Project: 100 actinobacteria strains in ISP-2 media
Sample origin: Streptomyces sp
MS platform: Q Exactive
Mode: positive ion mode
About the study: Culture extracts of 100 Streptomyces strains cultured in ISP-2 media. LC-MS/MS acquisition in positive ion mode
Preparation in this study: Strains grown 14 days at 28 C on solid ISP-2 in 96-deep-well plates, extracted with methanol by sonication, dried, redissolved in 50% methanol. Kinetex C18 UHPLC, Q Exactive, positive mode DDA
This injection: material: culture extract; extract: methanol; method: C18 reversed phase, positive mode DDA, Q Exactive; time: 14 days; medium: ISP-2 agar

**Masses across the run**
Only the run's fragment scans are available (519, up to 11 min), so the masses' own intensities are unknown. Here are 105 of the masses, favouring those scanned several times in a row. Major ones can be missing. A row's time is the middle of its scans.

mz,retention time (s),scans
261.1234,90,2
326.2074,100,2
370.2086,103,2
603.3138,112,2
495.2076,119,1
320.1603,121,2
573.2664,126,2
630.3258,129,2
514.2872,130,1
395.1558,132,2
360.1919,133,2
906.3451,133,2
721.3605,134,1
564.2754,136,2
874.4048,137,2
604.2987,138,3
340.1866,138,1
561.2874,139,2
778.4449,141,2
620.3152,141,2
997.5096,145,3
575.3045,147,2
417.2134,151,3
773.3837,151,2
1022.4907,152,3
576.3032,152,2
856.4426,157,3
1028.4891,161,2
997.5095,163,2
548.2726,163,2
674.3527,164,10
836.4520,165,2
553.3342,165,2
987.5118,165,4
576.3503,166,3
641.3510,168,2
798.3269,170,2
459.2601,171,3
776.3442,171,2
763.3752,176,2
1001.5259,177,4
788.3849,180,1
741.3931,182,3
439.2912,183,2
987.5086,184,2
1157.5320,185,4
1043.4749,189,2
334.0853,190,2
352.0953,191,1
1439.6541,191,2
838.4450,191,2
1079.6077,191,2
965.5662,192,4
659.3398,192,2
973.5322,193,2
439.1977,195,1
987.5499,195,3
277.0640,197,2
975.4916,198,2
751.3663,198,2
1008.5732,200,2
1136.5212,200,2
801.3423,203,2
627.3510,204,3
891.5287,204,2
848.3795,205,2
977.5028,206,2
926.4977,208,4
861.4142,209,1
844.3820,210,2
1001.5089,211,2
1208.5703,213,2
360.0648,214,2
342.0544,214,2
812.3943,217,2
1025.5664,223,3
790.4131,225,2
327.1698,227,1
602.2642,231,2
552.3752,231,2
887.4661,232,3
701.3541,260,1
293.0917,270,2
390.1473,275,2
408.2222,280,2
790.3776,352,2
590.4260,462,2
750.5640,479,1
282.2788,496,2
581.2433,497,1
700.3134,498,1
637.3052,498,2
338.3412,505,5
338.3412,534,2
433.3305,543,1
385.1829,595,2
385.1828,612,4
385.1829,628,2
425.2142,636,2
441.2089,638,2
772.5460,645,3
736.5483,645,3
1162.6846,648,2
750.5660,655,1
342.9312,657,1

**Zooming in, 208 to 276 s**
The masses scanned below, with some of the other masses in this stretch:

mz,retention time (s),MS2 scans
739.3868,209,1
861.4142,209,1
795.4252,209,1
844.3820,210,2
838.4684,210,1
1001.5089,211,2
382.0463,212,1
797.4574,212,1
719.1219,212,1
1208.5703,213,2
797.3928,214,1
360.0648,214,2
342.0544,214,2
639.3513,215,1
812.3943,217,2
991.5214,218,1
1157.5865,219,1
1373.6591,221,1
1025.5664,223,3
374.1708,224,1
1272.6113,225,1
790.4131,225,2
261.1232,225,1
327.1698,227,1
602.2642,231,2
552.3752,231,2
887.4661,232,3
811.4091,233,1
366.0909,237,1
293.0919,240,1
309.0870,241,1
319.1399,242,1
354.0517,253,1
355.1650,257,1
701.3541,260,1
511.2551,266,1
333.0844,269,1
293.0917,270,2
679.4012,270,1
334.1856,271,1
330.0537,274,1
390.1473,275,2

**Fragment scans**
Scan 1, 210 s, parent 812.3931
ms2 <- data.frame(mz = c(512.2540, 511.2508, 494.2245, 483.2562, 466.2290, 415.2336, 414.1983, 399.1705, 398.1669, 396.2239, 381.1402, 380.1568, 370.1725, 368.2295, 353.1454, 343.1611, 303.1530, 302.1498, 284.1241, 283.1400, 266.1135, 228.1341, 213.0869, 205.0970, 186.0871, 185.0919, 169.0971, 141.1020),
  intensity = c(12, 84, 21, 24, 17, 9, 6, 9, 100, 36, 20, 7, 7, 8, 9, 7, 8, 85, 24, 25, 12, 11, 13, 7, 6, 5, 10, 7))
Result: Ion C38H54N9O11+, likely [M+H]+ of C38H53N9O11; structure open.

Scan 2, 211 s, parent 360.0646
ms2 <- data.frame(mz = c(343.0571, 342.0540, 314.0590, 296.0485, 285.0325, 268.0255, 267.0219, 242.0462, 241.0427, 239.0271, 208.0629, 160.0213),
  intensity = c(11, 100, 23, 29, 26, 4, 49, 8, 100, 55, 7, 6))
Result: Neutral losses: H2O to 342.0540, CH2O2 to 314.0590, CH2O2 + H2O to 296.0485, C2H5NO2 to 285.0325. Fragments: 342.0540 C16H12N3O4S+, 314.0590 C15H12N3O3S+, 296.0485 C15H10N3O2S+, 285.0325 C14H9N2O3S+, 241.0427 C13H9N2OS+, 239.0271 C13H7N2OS+. [M+H]+ of C16H13N3O5S, probably Indolokine A8, O=C(O)CNC(=O)C1=NC(C(=O)O)=C(c2c[nH]c3ccccc23)SC1.
Possible structures for C16H13N3O5S [M+H]+ (probability):
- 74% Indolokine A8, O=C(O)CNC(=O)C1=NC(C(=O)O)=C(c2c[nH]c3ccccc23)SC1
- 26% something else

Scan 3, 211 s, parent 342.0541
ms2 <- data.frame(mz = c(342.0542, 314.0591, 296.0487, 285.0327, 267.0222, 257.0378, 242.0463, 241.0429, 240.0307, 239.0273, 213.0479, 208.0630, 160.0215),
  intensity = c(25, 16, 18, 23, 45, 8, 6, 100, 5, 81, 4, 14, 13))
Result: Comes out with scan 2, and the two masses fit one molecule, C16H13N3O5S, as [M+H]+ there and [M+H-H2O]+ here. That would make the ion C16H12N3O4S+.

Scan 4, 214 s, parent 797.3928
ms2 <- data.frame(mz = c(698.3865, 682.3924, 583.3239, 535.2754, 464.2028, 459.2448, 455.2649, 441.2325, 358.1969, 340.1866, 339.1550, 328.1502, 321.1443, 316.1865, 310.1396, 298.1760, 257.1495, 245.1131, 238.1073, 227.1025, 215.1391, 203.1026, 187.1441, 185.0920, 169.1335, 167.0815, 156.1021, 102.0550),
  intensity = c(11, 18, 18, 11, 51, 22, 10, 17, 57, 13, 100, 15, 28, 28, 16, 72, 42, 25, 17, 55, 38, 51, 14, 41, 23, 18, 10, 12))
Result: Low-mass fragments fit 156.1021 C8H14NO2+, 102.0550 C4H8NO2+.

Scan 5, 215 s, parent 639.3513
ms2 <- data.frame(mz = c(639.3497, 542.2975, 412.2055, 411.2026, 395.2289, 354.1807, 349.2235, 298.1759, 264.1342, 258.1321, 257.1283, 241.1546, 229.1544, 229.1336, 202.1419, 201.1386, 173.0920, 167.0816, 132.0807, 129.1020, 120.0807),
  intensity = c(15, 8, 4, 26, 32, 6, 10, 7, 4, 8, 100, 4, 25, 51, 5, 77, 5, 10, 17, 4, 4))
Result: Peaks explained: 411.2026 C22H27N4O4+, 395.2289 C19H31N4O5+, 257.1283 C15H17N2O2+, 229.1544 C11H21N2O3+, 229.1336 C14H17N2O+, 201.1386 C13H17N2+. Ion C33H47N6O7+, likely [M+H]+ of C33H46N6O7; structure open.

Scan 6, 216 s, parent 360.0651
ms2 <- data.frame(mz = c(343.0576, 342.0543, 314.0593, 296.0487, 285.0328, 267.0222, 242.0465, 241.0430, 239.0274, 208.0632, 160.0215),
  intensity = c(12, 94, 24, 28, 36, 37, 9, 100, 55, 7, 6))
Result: Neutral losses: H2O to 342.0543, CH2O2 to 314.0593, CH2O2 + H2O to 296.0487, C2H5NO2 to 285.0328. Peaks explained: 342.0543 C16H12N3O4S+, 241.0430 C13H9N2OS+. [M+H]+ of C16H13N3O5S, probably Indolokine A8, O=C(O)CNC(=O)C1=NC(C(=O)O)=C(c2c[nH]c3ccccc23)SC1.
Possible structures for C16H13N3O5S [M+H]+ (probability):
- 74% Indolokine A8, O=C(O)CNC(=O)C1=NC(C(=O)O)=C(c2c[nH]c3ccccc23)SC1
- 26% something else

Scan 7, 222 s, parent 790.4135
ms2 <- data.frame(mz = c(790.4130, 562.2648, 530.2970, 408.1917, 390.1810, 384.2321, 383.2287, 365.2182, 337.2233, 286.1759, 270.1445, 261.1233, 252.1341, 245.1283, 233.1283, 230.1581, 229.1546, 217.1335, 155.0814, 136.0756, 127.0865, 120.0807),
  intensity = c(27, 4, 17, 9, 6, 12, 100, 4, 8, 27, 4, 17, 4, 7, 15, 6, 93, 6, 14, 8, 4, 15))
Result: Peaks explained: 261.1233 C14H17N2O3+, 229.1546 C11H21N2O3+. [M+H]+ of C41H55N7O9; probably CCC(C)C(NC(=O)C1CCCN1C(=O)CNC(=O)C1CCCN1C(=O)C(Cc1ccccc1)NC(=O)C1CCCN1C(=O)C(N)Cc1ccc(O)cc1)C(=O)O or a near isomer.

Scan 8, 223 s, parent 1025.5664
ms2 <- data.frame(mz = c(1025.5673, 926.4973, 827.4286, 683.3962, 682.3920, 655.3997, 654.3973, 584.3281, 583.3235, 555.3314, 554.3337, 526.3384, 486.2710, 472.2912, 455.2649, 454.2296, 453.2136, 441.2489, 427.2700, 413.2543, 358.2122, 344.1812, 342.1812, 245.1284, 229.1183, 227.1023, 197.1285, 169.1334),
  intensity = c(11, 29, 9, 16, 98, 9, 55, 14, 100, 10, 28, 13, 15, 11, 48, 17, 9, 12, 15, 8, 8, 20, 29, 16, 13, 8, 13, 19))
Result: Ion formula probably C50H77N10O13+.

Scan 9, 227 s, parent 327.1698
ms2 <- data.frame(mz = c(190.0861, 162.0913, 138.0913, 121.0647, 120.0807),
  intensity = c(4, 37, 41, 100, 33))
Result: Ion C19H23N2O3+, likely [M+H]+ of C19H22N2O3; structure open.
Possible structures for C19H22N2O3 [M+H]+ (probability):
- 15% CC(=O)NC(Cc1ccccc1)C(=O)NCCc1ccc(O)cc1 (in silico)
- 85% something else

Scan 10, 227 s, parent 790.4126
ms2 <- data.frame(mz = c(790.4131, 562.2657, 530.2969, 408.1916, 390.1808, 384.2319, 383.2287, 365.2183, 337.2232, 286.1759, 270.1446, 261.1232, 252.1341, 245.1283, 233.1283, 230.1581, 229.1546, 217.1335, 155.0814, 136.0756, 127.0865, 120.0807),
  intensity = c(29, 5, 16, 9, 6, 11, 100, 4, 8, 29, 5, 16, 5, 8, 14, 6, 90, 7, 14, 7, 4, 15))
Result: Fragment formulas: 530.2969 C27H40N5O6+, 261.1232 C14H17N2O3+, 233.1283 C13H17N2O2+, 229.1546 C11H21N2O3+, 155.0814 C7H11N2O2+, 120.0807 C8H10N+. [M+H]+ of C41H55N7O9; probably CCC(C)C(NC(=O)C1CCCN1C(=O)CNC(=O)C1CCCN1C(=O)C(Cc1ccccc1)NC(=O)C1CCCN1C(=O)C(N)Cc1ccc(O)cc1)C(=O)O or a near isomer.

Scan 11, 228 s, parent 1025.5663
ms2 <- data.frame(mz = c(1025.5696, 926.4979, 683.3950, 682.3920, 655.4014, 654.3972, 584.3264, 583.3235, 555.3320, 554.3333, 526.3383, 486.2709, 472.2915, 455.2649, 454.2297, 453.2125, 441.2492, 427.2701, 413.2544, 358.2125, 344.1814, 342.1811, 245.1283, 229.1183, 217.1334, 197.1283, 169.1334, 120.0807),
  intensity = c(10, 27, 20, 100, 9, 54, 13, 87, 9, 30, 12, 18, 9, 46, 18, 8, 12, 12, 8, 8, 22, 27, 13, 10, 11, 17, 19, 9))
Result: Ion formula probably C50H77N10O13+.

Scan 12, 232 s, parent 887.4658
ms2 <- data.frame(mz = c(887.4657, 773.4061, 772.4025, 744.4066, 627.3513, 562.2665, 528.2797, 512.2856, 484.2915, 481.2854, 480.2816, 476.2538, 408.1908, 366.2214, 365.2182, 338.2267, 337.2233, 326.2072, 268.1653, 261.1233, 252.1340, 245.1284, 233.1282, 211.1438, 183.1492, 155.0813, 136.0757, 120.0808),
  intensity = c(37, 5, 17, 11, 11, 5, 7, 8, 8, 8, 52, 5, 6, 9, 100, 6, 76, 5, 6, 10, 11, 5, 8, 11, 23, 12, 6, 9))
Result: Fragment formulas: 183.1492 C10H19N2O+, 155.0813 C7H11N2O2+. Ion C46H63N8O10+, likely [M+H]+ of C46H62N8O10; structure open.

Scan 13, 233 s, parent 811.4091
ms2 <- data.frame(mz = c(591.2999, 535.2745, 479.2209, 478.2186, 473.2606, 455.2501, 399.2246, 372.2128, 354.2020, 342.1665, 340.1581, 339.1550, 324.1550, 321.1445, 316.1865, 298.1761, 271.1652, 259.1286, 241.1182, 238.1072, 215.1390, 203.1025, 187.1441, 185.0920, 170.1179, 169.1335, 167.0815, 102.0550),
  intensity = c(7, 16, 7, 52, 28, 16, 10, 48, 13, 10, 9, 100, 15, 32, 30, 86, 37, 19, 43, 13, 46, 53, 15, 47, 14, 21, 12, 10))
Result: Low-mass fragments fit 170.1179 C9H16NO2+, 102.0550 C4H8NO2+.

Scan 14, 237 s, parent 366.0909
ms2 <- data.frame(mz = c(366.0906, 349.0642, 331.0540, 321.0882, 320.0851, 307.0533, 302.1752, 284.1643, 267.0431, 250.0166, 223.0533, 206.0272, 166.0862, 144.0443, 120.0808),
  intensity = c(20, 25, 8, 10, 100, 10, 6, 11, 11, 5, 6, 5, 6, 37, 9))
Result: Ion C19H16N3O3S+, likely [M+H]+ of C19H15N3O3S; structure open.

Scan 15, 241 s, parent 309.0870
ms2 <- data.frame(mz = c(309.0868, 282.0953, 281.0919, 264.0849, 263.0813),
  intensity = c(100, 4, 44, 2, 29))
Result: Neutral losses: CO to 281.0919, CH2O2 to 263.0813. [M+H]+ of C17H12N2O4, probably Flazin, O=C(O)c1cc2c([nH]c3ccccc32)c(-c2ccc(CO)o2)n1.
Possible structures for C17H12N2O4 [M+H]+ (probability):
- 76% Flazin, O=C(O)c1cc2c([nH]c3ccccc32)c(-c2ccc(CO)o2)n1
- 24% something else

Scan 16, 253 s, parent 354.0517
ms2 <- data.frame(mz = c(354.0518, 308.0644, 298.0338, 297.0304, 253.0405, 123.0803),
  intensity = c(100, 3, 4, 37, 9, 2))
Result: Ion C15H13N3NaO4S+, likely [M+Na]+ of C15H13N3O4S; structure open.
Possible structures for C15H13N3O4S [M+Na]+ (probability):
- 20% Indolokine A2, O=C(O)CNC(=O)C1CSC(C(=O)c2c[nH]c3ccccc23)=N1
- 4% Cc1nccc2c1sc1c(O)c(C(=O)NCC(=O)O)nc(C)c12
- 76% something else

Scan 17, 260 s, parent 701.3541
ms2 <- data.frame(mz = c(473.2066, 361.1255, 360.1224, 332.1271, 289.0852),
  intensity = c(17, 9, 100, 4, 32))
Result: Candidate ion formulas, none certain: C42H48F3N2O4+, score 0.83. The first would be C42H47F3N2O4 as [M+H]+.

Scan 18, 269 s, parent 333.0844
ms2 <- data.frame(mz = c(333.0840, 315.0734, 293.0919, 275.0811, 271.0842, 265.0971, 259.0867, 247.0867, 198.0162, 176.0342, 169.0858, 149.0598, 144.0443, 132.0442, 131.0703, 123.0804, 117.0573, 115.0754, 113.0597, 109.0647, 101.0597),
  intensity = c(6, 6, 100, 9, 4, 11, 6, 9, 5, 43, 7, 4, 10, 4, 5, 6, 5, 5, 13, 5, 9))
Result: Ion formula probably C17H14N2NaO4+.

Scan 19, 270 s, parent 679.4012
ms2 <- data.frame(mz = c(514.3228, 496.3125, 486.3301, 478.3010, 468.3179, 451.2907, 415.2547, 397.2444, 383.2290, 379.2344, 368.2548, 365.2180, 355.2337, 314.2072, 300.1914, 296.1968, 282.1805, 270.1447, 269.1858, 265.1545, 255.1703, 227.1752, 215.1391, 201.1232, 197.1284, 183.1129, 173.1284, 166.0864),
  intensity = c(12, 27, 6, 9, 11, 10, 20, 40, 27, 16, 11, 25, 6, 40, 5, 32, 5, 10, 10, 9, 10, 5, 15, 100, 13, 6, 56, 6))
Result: Ion formula probably C33H55N6O9+.

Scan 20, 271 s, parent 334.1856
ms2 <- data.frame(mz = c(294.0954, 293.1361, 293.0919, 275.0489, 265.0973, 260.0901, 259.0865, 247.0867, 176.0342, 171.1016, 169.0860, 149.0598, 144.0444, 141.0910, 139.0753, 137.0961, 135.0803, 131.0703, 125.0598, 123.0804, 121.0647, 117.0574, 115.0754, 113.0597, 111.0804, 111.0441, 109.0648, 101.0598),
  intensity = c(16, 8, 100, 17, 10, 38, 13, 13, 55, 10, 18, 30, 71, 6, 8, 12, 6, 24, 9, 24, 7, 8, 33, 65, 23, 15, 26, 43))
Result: Ion formula probably C15H28NO7+. A better scan would help confirm this.

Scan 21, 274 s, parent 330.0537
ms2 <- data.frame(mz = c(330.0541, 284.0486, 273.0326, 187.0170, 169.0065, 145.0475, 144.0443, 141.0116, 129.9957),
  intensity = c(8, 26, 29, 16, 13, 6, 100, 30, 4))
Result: Neutral losses: CH2O2 to 284.0486. [M+H]+ of C15H11N3O4S, probably Indolokine A3, O=C(O)CNC(=O)c1csc(C(=O)c2c[nH]c3ccccc23)n1.
Possible structures for C15H11N3O4S [M+H]+ (probability):
- 78% Indolokine A3, O=C(O)CNC(=O)c1csc(C(=O)c2c[nH]c3ccccc23)n1
- 22% something else

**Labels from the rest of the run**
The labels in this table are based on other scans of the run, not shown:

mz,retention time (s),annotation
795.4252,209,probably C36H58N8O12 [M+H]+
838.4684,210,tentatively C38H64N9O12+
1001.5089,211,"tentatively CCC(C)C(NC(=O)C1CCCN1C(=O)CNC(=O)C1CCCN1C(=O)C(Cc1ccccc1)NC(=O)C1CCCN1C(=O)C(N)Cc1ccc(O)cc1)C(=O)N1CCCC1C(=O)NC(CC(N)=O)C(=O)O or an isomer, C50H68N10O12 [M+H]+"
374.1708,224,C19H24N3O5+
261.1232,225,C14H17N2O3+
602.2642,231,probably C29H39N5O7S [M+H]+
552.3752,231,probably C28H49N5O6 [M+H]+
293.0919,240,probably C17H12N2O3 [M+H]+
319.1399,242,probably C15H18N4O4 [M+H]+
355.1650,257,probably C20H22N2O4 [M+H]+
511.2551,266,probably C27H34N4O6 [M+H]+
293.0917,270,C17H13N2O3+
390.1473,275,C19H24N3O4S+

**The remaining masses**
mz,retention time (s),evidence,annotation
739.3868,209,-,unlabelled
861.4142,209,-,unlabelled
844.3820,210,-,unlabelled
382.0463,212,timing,probably [M+Na]+ of the molecule that gives 360.0648 (likely Indolokine A8)
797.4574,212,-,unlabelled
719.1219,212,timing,probably [2M+H]+ of the molecule that gives 360.0648 (likely Indolokine A8)
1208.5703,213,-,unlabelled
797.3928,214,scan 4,unlabelled
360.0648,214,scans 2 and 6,"likely Indolokine A8, C16H13N3O5S [M+H]+"
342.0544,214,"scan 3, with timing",probably [M+H-H2O]+ of the molecule that gives 360.0648 (likely Indolokine A8)
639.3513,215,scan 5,probably C33H46N6O7 [M+H]+
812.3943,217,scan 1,probably C38H53N9O11 [M+H]+
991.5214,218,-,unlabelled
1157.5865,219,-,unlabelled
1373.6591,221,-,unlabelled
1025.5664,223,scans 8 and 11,tentatively C50H77N10O13+
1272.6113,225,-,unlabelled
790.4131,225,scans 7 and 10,"likely CCC(C)C(NC(=O)C1CCCN1C(=O)CNC(=O)C1CCCN1C(=O)C(Cc1ccccc1)NC(=O)C1CCCN1C(=O)C(N)Cc1ccc(O)cc1)C(=O)O or an isomer, C41H55N7O9 [M+H]+"
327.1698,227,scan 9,probably C19H22N2O3 [M+H]+
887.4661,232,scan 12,probably C46H62N8O10 [M+H]+
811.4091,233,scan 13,unlabelled
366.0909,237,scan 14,probably C19H15N3O3S [M+H]+
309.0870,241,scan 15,"likely Flazin, C17H12N2O4 [M+H]+"
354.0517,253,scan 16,probably C15H13N3O4S [M+Na]+
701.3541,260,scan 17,unlabelled
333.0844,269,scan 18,tentatively C17H14N2NaO4+
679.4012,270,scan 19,tentatively C33H55N6O9+
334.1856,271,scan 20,tentatively C15H28NO7+
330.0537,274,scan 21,"likely Indolokine A3, C15H11N3O4S [M+H]+"

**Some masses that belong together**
- At 214 s, 4 masses probably come from one molecule, likely Indolokine A8 (C16H13N3O5S): 360.0648 [M+H]+, 382.0463 [M+Na]+, 342.0544 [M+H-H2O]+ and 719.1219 [2M+H]+.